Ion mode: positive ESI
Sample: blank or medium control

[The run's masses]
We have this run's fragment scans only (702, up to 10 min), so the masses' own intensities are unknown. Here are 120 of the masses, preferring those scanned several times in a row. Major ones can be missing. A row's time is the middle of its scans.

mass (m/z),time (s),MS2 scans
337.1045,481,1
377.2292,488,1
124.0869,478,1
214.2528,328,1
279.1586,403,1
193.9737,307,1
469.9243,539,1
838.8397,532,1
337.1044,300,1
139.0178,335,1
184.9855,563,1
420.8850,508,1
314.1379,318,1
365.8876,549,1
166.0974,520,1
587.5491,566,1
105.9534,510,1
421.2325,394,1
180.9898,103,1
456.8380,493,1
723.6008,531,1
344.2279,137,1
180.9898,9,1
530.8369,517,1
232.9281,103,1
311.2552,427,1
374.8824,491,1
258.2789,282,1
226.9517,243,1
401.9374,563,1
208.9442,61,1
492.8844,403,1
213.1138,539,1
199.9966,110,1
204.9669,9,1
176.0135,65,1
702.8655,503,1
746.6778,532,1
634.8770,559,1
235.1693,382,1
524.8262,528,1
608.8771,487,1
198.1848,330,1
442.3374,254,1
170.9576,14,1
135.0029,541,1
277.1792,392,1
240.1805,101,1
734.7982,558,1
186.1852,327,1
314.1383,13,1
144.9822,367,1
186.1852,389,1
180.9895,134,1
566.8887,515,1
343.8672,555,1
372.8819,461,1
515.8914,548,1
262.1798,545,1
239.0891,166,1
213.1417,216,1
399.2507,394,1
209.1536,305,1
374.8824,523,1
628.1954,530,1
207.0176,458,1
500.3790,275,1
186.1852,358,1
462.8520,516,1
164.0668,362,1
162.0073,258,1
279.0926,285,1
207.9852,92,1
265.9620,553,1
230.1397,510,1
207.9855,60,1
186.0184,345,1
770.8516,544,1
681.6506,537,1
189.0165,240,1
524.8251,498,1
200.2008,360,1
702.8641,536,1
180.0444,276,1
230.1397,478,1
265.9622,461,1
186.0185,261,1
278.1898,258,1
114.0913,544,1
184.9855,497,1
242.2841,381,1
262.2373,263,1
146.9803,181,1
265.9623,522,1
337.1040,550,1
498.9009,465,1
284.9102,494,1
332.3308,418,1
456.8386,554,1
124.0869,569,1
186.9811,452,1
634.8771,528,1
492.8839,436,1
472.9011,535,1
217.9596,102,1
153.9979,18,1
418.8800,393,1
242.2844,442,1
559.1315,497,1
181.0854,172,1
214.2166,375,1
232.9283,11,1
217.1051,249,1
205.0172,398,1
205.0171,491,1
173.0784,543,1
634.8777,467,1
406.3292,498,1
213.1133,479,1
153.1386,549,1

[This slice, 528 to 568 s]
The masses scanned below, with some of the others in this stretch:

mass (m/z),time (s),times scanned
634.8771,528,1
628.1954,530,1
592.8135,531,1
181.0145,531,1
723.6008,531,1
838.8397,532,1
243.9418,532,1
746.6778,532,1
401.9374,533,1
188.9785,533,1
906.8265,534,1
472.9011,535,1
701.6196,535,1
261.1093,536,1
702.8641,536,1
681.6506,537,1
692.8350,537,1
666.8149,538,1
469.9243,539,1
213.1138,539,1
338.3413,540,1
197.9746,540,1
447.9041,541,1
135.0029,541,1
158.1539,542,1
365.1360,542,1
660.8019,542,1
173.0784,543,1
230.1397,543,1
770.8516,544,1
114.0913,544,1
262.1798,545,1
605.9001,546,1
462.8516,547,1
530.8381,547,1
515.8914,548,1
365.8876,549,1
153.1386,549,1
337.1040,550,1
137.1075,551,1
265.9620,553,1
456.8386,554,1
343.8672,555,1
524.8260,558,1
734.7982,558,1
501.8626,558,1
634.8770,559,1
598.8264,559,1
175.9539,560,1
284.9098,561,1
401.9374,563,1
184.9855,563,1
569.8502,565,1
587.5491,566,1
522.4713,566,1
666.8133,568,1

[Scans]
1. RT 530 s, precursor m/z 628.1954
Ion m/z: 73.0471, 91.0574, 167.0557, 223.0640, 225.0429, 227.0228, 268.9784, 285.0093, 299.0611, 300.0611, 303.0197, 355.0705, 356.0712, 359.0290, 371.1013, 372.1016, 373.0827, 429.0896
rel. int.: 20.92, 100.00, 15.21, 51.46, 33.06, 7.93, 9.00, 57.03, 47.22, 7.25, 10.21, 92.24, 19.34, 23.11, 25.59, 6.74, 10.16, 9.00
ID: Likely siloxane background ion.

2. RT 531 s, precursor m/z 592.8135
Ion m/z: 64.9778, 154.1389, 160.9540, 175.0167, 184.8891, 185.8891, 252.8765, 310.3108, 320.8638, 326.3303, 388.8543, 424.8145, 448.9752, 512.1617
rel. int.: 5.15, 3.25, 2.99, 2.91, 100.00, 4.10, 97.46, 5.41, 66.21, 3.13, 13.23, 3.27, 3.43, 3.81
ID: Likely inorganic or metal-containing ion.

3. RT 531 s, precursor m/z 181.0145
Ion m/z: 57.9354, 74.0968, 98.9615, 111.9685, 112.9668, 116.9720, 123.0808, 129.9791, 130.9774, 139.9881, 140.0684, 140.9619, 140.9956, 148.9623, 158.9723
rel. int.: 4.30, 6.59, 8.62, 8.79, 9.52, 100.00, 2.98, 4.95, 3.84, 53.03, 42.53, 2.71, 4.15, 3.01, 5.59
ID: Likely inorganic or metal-containing ion.

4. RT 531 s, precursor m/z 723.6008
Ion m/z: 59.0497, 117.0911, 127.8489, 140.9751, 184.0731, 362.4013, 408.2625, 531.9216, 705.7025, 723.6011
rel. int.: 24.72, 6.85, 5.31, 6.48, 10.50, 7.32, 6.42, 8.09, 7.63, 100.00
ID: Not annotated.

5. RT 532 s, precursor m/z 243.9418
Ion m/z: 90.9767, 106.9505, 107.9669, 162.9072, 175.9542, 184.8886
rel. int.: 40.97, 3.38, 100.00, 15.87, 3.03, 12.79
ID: Likely inorganic or metal-containing ion.

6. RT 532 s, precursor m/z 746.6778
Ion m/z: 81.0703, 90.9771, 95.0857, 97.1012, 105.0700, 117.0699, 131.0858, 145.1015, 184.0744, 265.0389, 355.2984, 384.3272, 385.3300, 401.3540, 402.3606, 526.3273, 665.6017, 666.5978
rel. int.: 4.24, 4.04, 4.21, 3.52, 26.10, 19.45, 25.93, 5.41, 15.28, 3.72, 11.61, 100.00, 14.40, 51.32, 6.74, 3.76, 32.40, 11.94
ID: Unassigned.

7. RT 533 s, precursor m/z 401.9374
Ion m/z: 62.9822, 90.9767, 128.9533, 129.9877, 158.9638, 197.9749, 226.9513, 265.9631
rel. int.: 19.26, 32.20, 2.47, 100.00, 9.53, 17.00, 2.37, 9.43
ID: Likely inorganic or metal-containing ion.

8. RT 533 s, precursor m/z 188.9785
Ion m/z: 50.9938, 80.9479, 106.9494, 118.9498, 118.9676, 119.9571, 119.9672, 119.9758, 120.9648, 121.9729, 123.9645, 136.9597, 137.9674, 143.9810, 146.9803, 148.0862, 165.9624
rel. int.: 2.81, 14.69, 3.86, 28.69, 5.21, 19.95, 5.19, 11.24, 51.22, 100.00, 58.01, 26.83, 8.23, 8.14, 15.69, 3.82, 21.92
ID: Likely inorganic or metal-containing ion.

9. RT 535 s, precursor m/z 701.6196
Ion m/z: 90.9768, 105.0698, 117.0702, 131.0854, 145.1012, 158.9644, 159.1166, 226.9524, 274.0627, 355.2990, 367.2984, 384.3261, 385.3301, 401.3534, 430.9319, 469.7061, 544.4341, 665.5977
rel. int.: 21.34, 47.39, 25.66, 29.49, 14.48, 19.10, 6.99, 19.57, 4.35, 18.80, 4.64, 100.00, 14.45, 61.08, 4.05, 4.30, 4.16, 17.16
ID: Tentative composition C44H81N2O4+.
Assigned peaks: 105.0698 = C8H9+ | 117.0702 = C9H9+ | 131.0854 = C10H11+ | 145.1012 = C11H13+ | 159.1166 = C12H15+ | 355.2990 = C25H39O+ | 367.2984 = C26H39O+ | 384.3261 = C26H42NO+ | 401.3534 = C26H45N2O+ | 544.4341 = C34H58NO4+ (C10H23N lost) | 665.5977 = C44H77N2O2+ (2 H2O lost)
Possible structures for C44H80N2O4 [M+H]+ (probability): 53% CCCCCCC(O)CCCCCCCCCCC(=O)NCc1cccc(CNC(=O)CCCCCCCCCCC(O)CCCCCC)c1 | 47% something else

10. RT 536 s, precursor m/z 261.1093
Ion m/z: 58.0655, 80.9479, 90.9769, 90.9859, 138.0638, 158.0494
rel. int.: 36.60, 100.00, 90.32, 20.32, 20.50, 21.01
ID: Likely inorganic or metal-containing ion.

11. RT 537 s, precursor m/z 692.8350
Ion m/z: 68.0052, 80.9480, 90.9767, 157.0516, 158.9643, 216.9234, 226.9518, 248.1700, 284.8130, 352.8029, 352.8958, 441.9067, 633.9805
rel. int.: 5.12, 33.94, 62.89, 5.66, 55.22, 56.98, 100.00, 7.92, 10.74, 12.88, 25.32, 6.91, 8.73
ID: Likely inorganic or metal-containing ion.

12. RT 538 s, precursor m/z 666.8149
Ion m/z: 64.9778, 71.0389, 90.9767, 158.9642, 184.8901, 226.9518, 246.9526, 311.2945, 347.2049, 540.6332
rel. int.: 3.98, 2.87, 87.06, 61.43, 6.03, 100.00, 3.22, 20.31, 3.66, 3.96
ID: Likely inorganic or metal-containing ion.

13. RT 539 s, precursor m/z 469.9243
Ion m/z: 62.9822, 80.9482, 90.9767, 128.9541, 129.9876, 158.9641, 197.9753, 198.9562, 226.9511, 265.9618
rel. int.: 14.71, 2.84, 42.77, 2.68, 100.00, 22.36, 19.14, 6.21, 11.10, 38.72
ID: Likely inorganic or metal-containing ion.

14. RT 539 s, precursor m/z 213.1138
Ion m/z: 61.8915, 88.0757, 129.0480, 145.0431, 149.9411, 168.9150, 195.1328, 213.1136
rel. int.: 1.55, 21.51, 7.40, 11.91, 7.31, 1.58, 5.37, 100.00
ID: Tentative composition C12H13N4+. Another ion of the same compound would help confirm this.

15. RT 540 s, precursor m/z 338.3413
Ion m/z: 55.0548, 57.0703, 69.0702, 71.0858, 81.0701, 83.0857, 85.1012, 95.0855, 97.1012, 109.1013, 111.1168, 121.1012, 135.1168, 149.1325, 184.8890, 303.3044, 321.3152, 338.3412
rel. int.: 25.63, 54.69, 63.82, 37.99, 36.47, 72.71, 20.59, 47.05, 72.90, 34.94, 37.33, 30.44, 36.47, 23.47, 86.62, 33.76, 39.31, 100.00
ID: Ion formula C22H44NO+; adduct and structure open.
Assigned peaks: 55.0548 = C4H7+ | 57.0703 = C4H9+ | 69.0702 = C5H9+ | 71.0858 = C5H11+ | 81.0701 = C6H9+ | 83.0857 = C6H11+ | 85.1012 = C6H13+ | 95.0855 = C7H11+ | 97.1012 = C7H13+ | 109.1013 = C8H13+ | 111.1168 = C8H15+ | 121.1012 = C9H13+ | 135.1168 = C10H15+ | 149.1325 = C11H17+ | 303.3044 = C22H39+ (H2O + NH3 lost) | 321.3152 = C22H41O+ (NH3 lost) | 338.3412 = C22H44NO+ (precursor)

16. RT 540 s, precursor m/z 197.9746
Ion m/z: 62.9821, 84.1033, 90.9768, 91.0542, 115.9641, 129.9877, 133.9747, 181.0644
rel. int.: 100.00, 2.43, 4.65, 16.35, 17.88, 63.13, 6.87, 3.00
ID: Likely inorganic or metal-containing ion.

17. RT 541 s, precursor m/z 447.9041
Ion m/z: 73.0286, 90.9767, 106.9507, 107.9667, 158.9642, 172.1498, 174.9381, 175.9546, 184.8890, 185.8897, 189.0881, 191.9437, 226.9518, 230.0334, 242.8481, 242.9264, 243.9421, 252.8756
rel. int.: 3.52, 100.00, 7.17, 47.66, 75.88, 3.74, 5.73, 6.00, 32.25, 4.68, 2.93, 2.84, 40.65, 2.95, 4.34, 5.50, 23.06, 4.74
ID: Likely inorganic or metal-containing ion.

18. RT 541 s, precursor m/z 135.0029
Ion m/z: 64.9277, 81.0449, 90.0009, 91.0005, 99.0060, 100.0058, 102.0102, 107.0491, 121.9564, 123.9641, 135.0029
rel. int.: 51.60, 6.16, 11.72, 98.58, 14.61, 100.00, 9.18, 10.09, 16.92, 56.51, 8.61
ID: Unassigned.

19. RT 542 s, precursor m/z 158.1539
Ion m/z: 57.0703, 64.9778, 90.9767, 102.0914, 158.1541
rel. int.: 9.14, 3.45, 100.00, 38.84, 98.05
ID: Ion C9H20NO+, likely [M+H]+ of C9H19NO; structure open.

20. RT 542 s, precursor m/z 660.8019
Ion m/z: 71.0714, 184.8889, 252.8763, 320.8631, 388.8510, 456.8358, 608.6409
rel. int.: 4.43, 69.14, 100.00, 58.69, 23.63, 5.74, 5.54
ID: Likely inorganic or metal-containing ion.

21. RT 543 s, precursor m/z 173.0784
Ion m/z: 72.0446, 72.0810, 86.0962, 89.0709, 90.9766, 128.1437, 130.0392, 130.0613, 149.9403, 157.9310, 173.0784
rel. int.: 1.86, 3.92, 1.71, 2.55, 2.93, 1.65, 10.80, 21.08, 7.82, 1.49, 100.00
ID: Tentative composition C6H14NaO4+. Another ion of the same compound would help confirm this.

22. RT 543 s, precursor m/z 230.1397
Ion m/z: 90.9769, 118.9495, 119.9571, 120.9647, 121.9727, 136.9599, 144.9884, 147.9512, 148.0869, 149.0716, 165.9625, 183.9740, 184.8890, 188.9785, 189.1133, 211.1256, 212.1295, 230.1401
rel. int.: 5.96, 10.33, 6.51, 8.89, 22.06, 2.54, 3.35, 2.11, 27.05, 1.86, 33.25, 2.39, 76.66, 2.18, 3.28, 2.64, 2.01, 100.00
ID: Tentative composition C12H16N5+. Another ion of the same compound would help confirm this. Much of the strong signal is not assigned to this ion.

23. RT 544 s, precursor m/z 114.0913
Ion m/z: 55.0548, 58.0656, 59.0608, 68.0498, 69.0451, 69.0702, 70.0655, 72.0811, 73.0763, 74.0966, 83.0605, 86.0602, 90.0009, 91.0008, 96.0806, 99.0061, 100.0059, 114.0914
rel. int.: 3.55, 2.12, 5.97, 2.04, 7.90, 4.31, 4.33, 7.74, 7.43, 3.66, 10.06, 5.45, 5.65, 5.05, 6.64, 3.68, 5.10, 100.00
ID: Ion C6H12NO+, likely [M+H]+ of C6H11NO; structure open.

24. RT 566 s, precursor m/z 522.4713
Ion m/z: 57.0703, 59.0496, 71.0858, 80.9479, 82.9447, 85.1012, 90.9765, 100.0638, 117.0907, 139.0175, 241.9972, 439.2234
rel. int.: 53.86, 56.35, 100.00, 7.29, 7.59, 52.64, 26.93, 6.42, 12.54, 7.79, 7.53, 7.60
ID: Ion C29H64NO6+, likely [M+NH4]+ of C29H60O6; structure open. Likely class: Organooxygen compounds.
Assigned peaks: 57.0703 = C4H9+ | 59.0496 = C3H7O+ | 71.0858 = C5H11+ | 85.1012 = C6H13+ | 117.0907 = C6H13O2+
Possible structures for C29H60O6 [M+NH4]+ (probability): 15% CCCCCCCCCCCCCCOCC(C)OCC(C)OCC(C)OCC(C)OCC(C)O (in silico) | 85% something else

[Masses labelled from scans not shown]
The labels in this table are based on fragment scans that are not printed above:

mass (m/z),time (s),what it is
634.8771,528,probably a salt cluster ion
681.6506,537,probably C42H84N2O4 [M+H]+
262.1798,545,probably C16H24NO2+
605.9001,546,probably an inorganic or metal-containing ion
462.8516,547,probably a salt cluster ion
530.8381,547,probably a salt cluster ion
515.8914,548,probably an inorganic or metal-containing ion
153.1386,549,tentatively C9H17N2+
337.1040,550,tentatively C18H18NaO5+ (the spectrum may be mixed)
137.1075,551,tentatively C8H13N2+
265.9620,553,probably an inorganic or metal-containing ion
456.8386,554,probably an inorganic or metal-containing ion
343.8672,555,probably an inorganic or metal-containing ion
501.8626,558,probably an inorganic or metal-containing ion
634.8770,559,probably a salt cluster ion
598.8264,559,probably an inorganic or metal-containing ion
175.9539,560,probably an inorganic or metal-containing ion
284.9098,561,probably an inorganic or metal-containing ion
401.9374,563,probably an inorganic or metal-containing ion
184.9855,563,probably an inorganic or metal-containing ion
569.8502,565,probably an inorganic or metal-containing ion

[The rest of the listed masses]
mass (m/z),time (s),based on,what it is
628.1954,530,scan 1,probably a siloxane background ion
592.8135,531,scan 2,probably an inorganic or metal-containing ion
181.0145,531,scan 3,probably an inorganic or metal-containing ion
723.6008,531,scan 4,unassigned
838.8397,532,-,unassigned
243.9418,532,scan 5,probably an inorganic or metal-containing ion
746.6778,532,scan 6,unassigned
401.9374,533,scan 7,probably an inorganic or metal-containing ion
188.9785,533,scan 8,probably an inorganic or metal-containing ion
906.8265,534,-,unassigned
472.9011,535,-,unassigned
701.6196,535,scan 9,tentatively C44H81N2O4+
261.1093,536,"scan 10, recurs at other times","probably an inorganic or metal-containing ion (perhaps background, or a peak's tail)"
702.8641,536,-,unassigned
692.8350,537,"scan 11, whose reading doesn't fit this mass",unassigned
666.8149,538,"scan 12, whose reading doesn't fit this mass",unassigned
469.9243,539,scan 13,probably an inorganic or metal-containing ion
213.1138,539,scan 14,tentatively C12H13N4+
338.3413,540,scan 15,C22H44NO+
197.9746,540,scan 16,probably an inorganic or metal-containing ion
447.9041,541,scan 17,probably an inorganic or metal-containing ion
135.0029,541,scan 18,unassigned
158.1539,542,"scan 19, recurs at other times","probably C9H19NO [M+H]+ (perhaps background, or a peak's tail)"
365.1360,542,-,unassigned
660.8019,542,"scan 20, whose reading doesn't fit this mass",unassigned
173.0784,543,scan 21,tentatively C6H14NaO4+
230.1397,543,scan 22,tentatively C12H16N5+ (the spectrum may be mixed)
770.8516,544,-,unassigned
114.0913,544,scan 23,probably C6H11NO [M+H]+
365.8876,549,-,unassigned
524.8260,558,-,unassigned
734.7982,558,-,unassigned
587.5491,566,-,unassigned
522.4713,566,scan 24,probably C29H60O6 [M+NH4]+
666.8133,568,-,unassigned